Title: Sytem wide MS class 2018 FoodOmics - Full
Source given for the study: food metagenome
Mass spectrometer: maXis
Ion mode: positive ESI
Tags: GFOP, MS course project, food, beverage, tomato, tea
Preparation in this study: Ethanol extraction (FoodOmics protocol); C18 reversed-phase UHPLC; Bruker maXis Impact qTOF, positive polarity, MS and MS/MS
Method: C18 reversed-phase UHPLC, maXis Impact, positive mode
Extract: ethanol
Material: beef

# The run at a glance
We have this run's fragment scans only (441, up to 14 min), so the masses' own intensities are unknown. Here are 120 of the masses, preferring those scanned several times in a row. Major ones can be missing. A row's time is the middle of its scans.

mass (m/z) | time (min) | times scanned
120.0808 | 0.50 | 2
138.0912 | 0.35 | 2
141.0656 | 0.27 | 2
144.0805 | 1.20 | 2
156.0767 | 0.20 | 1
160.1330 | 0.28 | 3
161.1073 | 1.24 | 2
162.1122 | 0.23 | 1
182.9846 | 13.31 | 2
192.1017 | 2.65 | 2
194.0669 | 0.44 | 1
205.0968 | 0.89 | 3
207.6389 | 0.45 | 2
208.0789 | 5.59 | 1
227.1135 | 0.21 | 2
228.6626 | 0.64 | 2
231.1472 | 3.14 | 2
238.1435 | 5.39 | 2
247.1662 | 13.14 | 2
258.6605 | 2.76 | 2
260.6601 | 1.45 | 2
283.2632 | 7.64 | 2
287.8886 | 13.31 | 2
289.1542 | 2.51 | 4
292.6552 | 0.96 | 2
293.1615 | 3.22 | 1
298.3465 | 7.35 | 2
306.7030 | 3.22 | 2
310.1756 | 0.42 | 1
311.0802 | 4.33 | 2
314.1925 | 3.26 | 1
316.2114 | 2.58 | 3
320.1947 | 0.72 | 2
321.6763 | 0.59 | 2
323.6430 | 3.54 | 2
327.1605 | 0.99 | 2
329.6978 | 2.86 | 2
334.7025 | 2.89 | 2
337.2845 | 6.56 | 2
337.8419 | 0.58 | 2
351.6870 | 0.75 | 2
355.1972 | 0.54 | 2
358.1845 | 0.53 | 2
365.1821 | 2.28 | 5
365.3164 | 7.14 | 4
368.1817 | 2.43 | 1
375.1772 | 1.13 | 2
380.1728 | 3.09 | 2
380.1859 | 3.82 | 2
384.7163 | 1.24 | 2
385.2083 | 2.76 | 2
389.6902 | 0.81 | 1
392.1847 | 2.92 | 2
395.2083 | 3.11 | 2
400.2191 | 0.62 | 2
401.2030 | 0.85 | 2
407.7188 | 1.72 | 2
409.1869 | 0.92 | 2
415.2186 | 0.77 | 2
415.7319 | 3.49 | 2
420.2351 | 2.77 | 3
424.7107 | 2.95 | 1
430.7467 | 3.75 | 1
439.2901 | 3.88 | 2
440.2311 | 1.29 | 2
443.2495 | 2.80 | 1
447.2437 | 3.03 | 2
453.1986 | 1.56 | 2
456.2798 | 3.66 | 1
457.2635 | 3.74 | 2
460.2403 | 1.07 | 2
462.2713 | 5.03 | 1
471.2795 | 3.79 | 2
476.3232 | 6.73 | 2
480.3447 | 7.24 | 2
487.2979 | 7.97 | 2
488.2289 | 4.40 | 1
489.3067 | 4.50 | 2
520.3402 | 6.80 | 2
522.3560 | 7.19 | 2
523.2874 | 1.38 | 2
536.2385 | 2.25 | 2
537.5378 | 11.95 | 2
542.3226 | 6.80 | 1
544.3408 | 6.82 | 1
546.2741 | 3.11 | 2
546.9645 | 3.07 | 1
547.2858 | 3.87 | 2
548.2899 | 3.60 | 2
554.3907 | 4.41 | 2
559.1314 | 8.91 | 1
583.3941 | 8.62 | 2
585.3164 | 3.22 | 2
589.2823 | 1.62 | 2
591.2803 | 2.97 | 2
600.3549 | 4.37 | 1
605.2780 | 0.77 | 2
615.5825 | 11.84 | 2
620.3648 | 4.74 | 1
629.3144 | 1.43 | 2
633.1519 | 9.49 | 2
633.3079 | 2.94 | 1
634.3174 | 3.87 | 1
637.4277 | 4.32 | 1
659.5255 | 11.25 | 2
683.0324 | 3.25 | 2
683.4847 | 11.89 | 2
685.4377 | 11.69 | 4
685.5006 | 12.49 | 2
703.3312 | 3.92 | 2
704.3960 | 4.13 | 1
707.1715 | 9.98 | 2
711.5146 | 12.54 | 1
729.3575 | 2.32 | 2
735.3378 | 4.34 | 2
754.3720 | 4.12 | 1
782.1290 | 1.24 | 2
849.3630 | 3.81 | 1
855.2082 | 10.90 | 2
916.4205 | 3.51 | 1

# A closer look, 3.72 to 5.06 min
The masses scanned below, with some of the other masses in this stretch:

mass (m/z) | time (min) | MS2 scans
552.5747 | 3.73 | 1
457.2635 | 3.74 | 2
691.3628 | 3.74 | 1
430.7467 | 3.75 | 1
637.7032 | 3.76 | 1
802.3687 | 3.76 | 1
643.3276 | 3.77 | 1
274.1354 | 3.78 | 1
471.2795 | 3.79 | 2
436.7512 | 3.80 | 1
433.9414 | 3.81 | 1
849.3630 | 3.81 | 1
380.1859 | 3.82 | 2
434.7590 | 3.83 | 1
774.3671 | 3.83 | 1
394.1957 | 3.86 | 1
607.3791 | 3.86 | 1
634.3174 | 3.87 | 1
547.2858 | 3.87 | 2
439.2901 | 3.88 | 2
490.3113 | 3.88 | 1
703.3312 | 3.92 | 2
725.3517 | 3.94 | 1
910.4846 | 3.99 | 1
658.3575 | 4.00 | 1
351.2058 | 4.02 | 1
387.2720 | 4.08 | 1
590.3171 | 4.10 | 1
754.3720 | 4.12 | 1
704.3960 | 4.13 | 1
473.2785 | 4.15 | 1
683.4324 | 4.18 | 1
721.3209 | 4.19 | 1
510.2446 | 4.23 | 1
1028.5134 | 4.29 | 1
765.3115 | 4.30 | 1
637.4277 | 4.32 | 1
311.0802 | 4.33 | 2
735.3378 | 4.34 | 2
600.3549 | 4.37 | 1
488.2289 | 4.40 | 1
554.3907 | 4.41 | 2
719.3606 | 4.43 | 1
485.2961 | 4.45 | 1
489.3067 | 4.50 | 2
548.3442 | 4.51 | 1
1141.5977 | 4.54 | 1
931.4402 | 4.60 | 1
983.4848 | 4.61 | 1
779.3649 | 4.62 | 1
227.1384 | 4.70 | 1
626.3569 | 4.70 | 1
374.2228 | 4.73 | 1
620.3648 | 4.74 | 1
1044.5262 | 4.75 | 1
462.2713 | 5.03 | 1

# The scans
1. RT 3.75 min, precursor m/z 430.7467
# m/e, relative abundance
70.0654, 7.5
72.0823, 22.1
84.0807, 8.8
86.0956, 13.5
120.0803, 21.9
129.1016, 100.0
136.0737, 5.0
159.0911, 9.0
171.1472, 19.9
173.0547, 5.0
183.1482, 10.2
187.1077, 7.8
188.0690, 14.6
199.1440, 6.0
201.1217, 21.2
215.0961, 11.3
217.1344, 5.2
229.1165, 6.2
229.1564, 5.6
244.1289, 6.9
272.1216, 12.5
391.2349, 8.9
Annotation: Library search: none. Formula: undetermined. Small ions: 159.0911 C10H11N2+, 120.0803 C8H10N+, 86.0956 C5H12N+, 84.0807 C5H10N+, 70.0654 C4H8N+.

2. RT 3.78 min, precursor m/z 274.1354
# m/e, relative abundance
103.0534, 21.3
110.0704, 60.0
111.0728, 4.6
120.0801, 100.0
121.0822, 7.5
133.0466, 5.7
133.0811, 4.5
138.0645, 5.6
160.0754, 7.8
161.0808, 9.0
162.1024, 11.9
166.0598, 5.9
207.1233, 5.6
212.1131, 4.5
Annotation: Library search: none. Formula: undetermined. Small ions: 162.1024 C9H12N3+, 120.0801 C8H10N+.

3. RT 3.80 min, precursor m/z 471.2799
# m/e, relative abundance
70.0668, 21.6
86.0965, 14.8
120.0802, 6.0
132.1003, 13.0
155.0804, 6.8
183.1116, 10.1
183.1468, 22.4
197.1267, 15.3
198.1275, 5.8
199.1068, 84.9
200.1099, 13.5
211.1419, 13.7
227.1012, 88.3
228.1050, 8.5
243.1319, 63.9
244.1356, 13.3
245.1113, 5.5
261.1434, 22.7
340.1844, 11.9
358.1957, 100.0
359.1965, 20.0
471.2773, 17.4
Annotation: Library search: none. Formula: undetermined. Small ions: 120.0802 C8H10N+, 86.0965 C5H12N+.

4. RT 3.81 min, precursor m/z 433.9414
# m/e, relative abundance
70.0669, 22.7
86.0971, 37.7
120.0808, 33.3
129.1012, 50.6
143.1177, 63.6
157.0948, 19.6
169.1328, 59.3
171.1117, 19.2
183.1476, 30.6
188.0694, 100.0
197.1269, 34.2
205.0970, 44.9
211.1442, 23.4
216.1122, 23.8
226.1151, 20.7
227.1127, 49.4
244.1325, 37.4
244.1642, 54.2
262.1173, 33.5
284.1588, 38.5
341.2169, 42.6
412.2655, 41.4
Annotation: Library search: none. Formula: undetermined. Small ions: 120.0808 C8H10N+, 86.0971 C5H12N+.

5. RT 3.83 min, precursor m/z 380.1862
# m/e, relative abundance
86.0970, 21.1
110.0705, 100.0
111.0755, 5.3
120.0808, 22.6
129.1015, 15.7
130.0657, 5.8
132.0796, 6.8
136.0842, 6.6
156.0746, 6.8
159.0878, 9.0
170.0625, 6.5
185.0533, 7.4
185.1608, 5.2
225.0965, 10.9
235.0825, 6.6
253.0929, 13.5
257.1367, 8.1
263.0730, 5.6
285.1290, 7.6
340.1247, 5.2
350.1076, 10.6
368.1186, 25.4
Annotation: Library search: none. Formula: undetermined. Small ions: 130.0657 C9H8N+, 120.0808 C8H10N+, 110.0705 C5H8N3+, 86.0970 C5H12N+.

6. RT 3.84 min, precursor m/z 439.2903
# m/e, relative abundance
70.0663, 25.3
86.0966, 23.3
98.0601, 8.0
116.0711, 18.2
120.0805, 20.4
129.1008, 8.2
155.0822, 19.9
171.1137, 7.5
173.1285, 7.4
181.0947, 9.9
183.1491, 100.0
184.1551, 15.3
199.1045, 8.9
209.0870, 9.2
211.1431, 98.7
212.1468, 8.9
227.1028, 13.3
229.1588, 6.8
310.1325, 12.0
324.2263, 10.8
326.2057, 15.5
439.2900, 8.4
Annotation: Ion C22H39N4O5+, likely [M+H]+ of C22H38N4O5; structure open. Estimated probability 0.92. Likely class: Polypeptides.
Candidates for C22H38N4O5 [M+H]+, with the chance of each:
  CC(C)CC(N)C(=O)N1CCCC1C(=O)NC(CC(C)C)C(=O)N1CCCC1C(=O)O (in silico) 0.07
  CCC(C)C(N)C(=O)N1CCCC1C(=O)NC(CC(C)C)C(=O)N1CCCC1C(=O)O (in silico) 0.04
  CCC(C)C(NC(=O)C1CCCN1C(=O)C(N)CC(C)C)C(=O)N1CCCC1C(=O)O (in silico) 0.03
  none of these 0.86
Assigned peaks:
  86.0966: C5H12N+
  98.0601: C5H8NO+
  116.0711: C5H10NO2+
  120.0805: C8H10N+
  155.0822: C7H11N2O2+
  171.1137: C8H15N2O2+
  173.1285: C8H17N2O2+
  183.1491: C10H19N2O+
  199.1045: C4H15N4O5+
  227.1028: C10H15N2O4+
  229.1588: C16H21O+
  439.2900: C22H39N4O5+ (precursor)

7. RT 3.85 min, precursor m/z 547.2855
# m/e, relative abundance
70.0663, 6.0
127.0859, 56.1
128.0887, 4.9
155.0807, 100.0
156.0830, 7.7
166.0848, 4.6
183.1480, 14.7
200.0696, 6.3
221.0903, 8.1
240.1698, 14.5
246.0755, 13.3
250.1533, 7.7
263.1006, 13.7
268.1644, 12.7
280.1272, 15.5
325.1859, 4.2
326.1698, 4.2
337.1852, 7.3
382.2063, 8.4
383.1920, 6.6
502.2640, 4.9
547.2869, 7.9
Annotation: Ion C26H39N6O7+, likely [M+H]+ of C26H38N6O7; structure open. Estimated probability 0.92. Likely class: Polypeptides.
Candidates for C26H38N6O7 [M+H]+, with the chance of each:
  CC(C)CC(NC(=O)C1CCCN1C(=O)CN)C(=O)NC(CC(N)=O)C(=O)NC(Cc1ccccc1)C(=O)O (in silico) 0.15
  none of these 0.85
Assigned peaks:
  127.0859: C6H11N2O+
  155.0807: C5H9N5O+•
  246.0755: C13H12NO4+
  325.1859: C15H25N4O4+
  383.1920: C17H27N4O6+ (C9H12N2O lost)
  502.2640: C25H36N5O6+ (CH3NO lost)
  547.2869: C26H39N6O7+ (precursor)

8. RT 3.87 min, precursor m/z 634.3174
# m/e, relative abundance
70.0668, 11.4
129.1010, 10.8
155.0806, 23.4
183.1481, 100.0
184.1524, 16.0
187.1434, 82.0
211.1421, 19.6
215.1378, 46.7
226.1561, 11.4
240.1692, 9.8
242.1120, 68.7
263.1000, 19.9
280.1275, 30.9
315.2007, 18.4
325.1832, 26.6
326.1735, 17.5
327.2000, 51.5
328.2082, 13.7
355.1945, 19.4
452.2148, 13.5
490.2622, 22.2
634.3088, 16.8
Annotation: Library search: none. Formula: undetermined.

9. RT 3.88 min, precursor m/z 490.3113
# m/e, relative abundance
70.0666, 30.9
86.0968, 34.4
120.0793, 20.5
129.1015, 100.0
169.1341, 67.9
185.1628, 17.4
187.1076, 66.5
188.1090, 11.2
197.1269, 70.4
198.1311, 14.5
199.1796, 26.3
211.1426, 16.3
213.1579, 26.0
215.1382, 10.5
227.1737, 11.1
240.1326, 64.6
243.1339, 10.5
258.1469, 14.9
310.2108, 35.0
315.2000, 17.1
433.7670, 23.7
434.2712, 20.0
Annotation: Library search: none. Formula: undetermined. Small ions: 169.1341 C9H17N2O+, 86.0968 C5H12N+.

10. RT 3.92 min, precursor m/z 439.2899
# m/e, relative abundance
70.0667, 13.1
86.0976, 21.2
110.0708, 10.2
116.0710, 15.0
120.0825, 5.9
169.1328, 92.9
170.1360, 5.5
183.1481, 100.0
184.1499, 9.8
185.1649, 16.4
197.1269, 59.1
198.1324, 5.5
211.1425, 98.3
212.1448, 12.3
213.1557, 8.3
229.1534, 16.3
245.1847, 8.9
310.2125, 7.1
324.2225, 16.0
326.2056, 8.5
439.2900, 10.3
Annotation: Ion formula C22H39N4O5+; adduct and structure open. This scan alone may not settle the call.

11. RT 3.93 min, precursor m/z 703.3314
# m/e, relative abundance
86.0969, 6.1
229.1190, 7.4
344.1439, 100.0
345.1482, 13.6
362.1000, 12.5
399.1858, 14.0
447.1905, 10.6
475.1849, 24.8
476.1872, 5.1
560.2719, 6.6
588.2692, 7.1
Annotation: Ion C30H51N6O11S+, likely [M+H]+ of C30H50N6O11S; structure open. Estimated probability 0.81.
Assigned peaks:
  86.0969: C5H12N+
  560.2719: C27H38N5O8+

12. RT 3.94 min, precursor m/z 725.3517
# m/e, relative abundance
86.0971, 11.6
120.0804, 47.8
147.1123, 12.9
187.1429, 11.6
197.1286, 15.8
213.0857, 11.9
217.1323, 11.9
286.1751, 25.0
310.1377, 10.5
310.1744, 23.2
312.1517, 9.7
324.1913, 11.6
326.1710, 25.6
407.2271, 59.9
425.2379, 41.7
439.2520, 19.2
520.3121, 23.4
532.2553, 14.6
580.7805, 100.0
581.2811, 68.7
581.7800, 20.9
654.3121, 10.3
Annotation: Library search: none. Formula: undetermined. Small ions: 147.1123 C6H15N2O2+, 120.0804 C8H10N+, 86.0971 C5H12N+.

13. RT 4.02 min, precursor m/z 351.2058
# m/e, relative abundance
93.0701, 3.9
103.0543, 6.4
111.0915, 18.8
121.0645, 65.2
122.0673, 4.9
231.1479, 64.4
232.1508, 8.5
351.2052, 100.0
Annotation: Ion formula C22H27N2O2+; adduct and structure open. Estimated probability 0.99.
Assigned peaks:
  93.0701: C7H9+
  103.0543: C8H7+
  111.0915: C6H11N2+
  121.0645: C8H9O+
  351.2052: C22H27N2O2+ (precursor)

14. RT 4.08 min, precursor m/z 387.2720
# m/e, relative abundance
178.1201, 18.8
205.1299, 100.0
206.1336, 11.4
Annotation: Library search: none. Formula: undetermined.

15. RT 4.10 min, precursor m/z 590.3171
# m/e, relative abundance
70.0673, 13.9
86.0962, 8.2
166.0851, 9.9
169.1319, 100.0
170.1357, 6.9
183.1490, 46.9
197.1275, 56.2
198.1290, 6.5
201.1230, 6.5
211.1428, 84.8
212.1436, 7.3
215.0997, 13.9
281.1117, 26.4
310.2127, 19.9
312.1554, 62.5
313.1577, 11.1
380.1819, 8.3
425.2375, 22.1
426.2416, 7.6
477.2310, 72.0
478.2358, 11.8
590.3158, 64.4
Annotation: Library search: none. Formula: undetermined. Small ions: 86.0962 C5H12N+.

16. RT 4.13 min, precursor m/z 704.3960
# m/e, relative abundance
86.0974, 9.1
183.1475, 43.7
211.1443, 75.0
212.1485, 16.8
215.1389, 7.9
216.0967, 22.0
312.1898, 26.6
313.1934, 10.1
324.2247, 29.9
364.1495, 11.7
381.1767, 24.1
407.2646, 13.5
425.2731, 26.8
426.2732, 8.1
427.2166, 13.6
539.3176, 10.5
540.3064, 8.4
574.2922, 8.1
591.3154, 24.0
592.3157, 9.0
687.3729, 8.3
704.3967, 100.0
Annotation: Ion formula probably C34H54N7O9+. Estimated probability 0.54.
Candidates for C34H53N7O9 [M+H]+, with the chance of each:
  CC(C)CC(N)C(=O)N1CCCC1C(=O)NC(Cc1ccccc1)C(=O)NC(CO)C(=O)NC(CCC(N)=O)C(=O)NC(CC(C)C)C(=O)O 0.23
  none of these 0.77
Assigned peaks:
  86.0974: C5H12N+
  211.1443: C11H19N2O2+
  215.1389: C10H19N2O3+
  216.0967: C6H12N6O3+•
  324.2247: C12H30N5O5+
  381.1767: C17H25N4O6+
  427.2166: C14H31N6O9+
  539.3176: C25H43N6O7+ (C9H11NO2 lost)
  592.3157: C32H42N5O6+
  687.3729: C34H51N6O9+ (NH3 lost)
  704.3967: C34H54N7O9+ (precursor)

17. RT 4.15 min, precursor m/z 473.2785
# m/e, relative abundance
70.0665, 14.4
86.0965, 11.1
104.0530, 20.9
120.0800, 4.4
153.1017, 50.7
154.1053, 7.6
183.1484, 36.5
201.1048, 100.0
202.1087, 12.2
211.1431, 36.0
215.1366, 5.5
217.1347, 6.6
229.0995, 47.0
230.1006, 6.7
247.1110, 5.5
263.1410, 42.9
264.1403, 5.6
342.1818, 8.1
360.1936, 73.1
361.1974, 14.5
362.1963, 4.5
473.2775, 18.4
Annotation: Ion C22H41N4O5S+, likely [M+H]+ of C22H40N4O5S; structure open. Estimated probability 0.99.
Candidates for C22H40N4O5S [M+H]+, with the chance of each:
  CCC(C)C(N)C(=O)N1CCCC1C(=O)NC(CCSC)C(=O)NC(CC(C)C)C(=O)O (in silico) 0.04
  CCC(C)C(N)C(=O)N1CCCC1C(=O)NC(CCSC)C(=O)NC(C(=O)O)C(C)CC (in silico) 0.04
  CCC(C)C(NC(=O)C(CCSC)NC(=O)C1CCCN1C(=O)C(N)CC(C)C)C(=O)O (in silico) 0.03
  none of these 0.89
Assigned peaks:
  86.0965: C5H12N+
  104.0530: C4H10NS+
  120.0800: C8H10N+
  153.1017: C8H13N2O+
  183.1484: C10H19N2O+
  201.1048: C9H17N2OS+
  217.1347: C13H17N2O+
  229.0995: C10H17N2O2S+
  360.1936: C16H30N3O4S+ (C6H11NO lost)
  473.2775: C22H41N4O5S+ (precursor)

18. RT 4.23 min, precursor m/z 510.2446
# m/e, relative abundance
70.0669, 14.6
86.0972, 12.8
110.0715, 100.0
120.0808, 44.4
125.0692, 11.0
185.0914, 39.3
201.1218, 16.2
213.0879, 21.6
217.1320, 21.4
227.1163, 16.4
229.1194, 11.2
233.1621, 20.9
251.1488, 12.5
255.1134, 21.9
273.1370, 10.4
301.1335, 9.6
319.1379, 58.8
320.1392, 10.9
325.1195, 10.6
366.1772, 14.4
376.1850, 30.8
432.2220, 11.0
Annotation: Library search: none. Formula: undetermined. Small ions: 120.0808 C8H10N+, 86.0972 C5H12N+.

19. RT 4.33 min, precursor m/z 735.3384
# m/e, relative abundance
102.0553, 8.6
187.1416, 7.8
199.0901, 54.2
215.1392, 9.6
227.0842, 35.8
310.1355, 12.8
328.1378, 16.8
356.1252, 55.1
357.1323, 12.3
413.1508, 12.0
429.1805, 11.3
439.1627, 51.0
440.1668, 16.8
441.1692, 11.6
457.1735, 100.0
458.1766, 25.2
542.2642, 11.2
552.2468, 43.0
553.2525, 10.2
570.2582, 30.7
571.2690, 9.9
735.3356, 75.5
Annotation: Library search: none. Formula: undetermined. Small ions: 102.0553 C4H8NO2+.

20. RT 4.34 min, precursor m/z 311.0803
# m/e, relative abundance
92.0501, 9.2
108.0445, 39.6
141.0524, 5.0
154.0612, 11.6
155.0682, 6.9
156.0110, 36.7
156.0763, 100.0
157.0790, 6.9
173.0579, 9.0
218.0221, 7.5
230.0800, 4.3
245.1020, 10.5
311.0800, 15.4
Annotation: [M+H]+ of C12H14N4O4S, probably Sulfadimethoxine, COc1cc(NS(=O)(=O)c2ccc(N)cc2)nc(OC)n1. Estimated probability 0.79. Likely class: Benzene and substituted derivatives.
Candidates for C12H14N4O4S [M+H]+, with the chance of each:
  Sulfadimethoxine, COc1cc(NS(=O)(=O)c2ccc(N)cc2)nc(OC)n1 0.79
  sulphamoprine, COc1cc(OC)nc(NS(=O)(=O)c2ccc(N)cc2)n1 0.09
  Sulfadoxine, COc1ncnc(NS(=O)(=O)c2ccc(N)cc2)c1OC 0.05
  none of these 0.07
Assigned peaks:
  92.0501: C6H6N+
  108.0445: C6H6NO+
  154.0612: C6H8N3O2+ (C6H7NO2S lost)
  156.0110: C6H6NO2S+ (C6H9N3O2 lost)
  156.0763: C6H10N3O2+ (C6H5NO2S lost)
  218.0221: C6H8N3O4S+ (C6H7N lost)
  311.0800: C12H15N4O4S+ (precursor)

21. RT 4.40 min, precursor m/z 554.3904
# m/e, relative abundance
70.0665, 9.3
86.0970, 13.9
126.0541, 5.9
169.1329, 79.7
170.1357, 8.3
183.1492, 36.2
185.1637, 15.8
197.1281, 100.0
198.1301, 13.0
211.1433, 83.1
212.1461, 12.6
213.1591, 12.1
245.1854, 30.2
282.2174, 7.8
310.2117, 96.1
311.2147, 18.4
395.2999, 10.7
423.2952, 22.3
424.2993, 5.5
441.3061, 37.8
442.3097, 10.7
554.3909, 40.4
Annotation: Ion C28H52N5O6+, likely [M+H]+ of C28H51N5O6; structure open. Estimated probability 0.99. Likely class: Polypeptides.
Assigned peaks:
  86.0970: C5H12N+
  169.1329: C9H17N2O+
  183.1492: C10H19N2O+
  197.1281: C10H17N2O2+
  213.1591: C11H21N2O2+
  245.1854: C12H25N2O3+
  282.2174: C15H28N3O2+
  310.2117: C16H28N3O3+
  423.2952: C22H39N4O4+ (C6H13NO2 lost)
  441.3061: C22H41N4O5+ (C6H11NO lost)
  554.3909: C28H52N5O6+ (precursor)

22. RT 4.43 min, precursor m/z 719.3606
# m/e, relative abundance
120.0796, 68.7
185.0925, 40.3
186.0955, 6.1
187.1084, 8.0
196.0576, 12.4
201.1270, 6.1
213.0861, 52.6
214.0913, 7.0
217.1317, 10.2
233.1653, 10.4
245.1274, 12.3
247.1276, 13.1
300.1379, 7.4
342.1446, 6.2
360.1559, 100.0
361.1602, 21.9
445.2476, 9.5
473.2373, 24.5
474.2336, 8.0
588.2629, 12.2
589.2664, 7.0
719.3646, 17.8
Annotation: Ion C34H51N6O11+, likely [M+H]+ of C34H50N6O11; structure open. Estimated probability 0.97. Likely class: Polypeptides.
Assigned peaks:
  185.0925: C8H13N2O3+
  187.1084: C8H15N2O3+
  196.0576: C4H10N3O6+
  201.1270: C14H17O+
  233.1653: C14H21N2O+
  300.1379: C21H18NO+
  342.1446: C18H20N3O4+
  360.1559: C18H22N3O5+
  719.3646: C34H51N6O11+ (precursor)

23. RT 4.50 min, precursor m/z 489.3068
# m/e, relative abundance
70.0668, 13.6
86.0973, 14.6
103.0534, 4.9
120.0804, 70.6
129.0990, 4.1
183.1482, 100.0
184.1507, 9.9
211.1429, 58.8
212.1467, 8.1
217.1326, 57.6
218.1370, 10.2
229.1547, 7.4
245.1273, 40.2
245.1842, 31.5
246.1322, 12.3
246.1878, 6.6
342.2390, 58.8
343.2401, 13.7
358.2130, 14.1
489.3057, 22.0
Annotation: Ion C26H41N4O5+, likely [M+H]+ of C26H40N4O5; structure open. Estimated probability 0.98. Likely class: Polypeptides.
Assigned peaks:
  86.0973: C5H12N+
  103.0534: C8H7+
  120.0804: C8H10N+
  217.1326: C13H17N2O+
  229.1547: C11H21N2O3+
  342.2390: C17H32N3O4+ (C9H9NO lost)
  358.2130: C20H28N3O3+ (C6H13NO2 lost)
  489.3057: C26H41N4O5+ (precursor)

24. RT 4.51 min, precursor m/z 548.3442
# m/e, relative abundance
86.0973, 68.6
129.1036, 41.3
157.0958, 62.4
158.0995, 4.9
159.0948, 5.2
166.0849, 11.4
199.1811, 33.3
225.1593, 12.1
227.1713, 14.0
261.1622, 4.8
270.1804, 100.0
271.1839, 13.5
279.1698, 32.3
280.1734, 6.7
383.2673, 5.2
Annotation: Ion C28H46N5O6+, likely [M+H]+ of C28H45N5O6; structure open. Estimated probability 1.00.
Assigned peaks:
  86.0973: C5H12N+
  166.0849: C7H10N4O+•
  199.1811: C11H23N2O+
  225.1593: C12H21N2O2+
  270.1804: C13H24N3O3+
  279.1698: C15H23N2O3+

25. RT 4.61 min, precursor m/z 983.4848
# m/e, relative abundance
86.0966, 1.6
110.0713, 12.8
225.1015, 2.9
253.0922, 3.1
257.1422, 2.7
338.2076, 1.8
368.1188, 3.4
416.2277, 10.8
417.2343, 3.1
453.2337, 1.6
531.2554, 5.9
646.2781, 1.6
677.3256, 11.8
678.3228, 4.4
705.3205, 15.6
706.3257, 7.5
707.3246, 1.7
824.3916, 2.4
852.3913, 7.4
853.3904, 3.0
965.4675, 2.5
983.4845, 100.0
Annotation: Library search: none. Formula: undetermined. Small ions: 110.0713 C5H8N3+, 86.0966 C5H12N+.

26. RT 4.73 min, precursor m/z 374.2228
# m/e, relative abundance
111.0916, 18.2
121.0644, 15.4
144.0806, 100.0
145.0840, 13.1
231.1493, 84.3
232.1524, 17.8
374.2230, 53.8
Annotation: Ion formula C24H28N3O+; adduct and structure open. Estimated probability 0.98. Likely class: Indoles and derivatives.
Assigned peaks:
  111.0916: C6H11N2+
  121.0644: C8H9O+
  144.0806: C10H10N+
  231.1493: C14H19N2O+ (C10H9N lost)
  374.2230: C24H28N3O+ (precursor)

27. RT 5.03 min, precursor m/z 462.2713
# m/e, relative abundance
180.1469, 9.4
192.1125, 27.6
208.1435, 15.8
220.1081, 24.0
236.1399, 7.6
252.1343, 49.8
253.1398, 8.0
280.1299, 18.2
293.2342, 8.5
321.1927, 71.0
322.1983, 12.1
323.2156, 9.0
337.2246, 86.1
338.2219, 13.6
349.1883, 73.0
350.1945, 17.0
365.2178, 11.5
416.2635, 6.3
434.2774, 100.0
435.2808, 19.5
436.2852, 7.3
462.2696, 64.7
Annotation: Ion formula probably C23H36N5O5+. Estimated probability 0.80.
Assigned peaks:
  180.1469: C5H18N5O2+
  192.1125: C10H14N3O+
  208.1435: C11H18N3O+
  220.1081: C11H14N3O2+
  236.1399: C12H18N3O2+
  252.1343: C12H18N3O3+
  280.1299: C13H18N3O4+ (C10H18N2O lost)
  321.1927: C16H25N4O3+ (C7H11NO2 lost)
  337.2246: C17H29N4O3+ (C6H7NO2 lost)
  338.2219: C21H28N3O+ (C2H8N2O4 lost)
  349.1883: C17H25N4O4+ (C6H11NO lost)
  365.2178: C18H29N4O4+ (C5H7NO lost)
  434.2774: C22H36N5O4+ (CO lost)
  462.2696: C23H36N5O5+ (precursor)

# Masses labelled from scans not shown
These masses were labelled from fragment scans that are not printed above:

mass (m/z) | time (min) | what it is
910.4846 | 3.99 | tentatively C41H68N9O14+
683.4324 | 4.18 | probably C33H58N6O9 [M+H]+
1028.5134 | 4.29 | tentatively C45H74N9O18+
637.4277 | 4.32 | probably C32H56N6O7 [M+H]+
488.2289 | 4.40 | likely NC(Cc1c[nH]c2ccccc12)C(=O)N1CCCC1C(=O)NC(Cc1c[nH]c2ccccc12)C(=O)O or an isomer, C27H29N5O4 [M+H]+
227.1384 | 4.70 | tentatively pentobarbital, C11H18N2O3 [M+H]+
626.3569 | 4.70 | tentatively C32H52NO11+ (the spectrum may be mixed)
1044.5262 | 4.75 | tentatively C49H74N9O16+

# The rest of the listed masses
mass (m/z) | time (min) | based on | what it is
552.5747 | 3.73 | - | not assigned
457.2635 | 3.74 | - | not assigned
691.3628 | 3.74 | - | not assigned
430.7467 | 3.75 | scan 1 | not assigned
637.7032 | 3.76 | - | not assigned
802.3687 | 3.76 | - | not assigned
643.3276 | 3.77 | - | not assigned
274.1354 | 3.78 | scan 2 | not assigned
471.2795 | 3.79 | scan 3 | not assigned
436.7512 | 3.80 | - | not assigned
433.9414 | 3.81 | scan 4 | not assigned
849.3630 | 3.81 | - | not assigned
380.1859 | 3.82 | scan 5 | not assigned
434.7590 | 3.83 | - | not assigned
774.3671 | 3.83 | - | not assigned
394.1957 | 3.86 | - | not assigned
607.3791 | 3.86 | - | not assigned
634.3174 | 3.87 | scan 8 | not assigned
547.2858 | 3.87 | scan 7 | probably C26H38N6O7 [M+H]+
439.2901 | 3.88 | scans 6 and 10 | probably C22H38N4O5 [M+H]+
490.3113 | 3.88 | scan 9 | not assigned
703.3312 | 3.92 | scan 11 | probably C30H50N6O11S [M+H]+
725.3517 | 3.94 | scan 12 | not assigned
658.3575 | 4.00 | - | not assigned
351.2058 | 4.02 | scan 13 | C22H27N2O2+
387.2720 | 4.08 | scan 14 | not assigned
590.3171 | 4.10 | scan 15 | not assigned
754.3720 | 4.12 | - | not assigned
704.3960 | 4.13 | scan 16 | tentatively C34H54N7O9+
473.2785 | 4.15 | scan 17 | probably C22H40N4O5S [M+H]+
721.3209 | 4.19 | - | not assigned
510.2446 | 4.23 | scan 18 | not assigned
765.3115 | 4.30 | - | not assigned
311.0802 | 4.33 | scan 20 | likely Sulfadimethoxine, C12H14N4O4S [M+H]+, often an added standard
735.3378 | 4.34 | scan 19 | not assigned
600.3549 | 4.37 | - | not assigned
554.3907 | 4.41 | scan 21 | probably C28H51N5O6 [M+H]+
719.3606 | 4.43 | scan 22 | probably C34H50N6O11 [M+H]+
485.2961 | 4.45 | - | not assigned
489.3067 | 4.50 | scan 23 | probably C26H40N4O5 [M+H]+
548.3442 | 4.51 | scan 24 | probably C28H45N5O6 [M+H]+
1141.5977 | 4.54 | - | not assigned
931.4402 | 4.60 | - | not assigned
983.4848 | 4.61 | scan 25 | not assigned
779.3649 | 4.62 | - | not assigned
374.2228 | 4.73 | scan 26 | C24H28N3O+
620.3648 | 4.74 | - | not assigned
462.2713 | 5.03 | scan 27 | tentatively C23H36N5O5+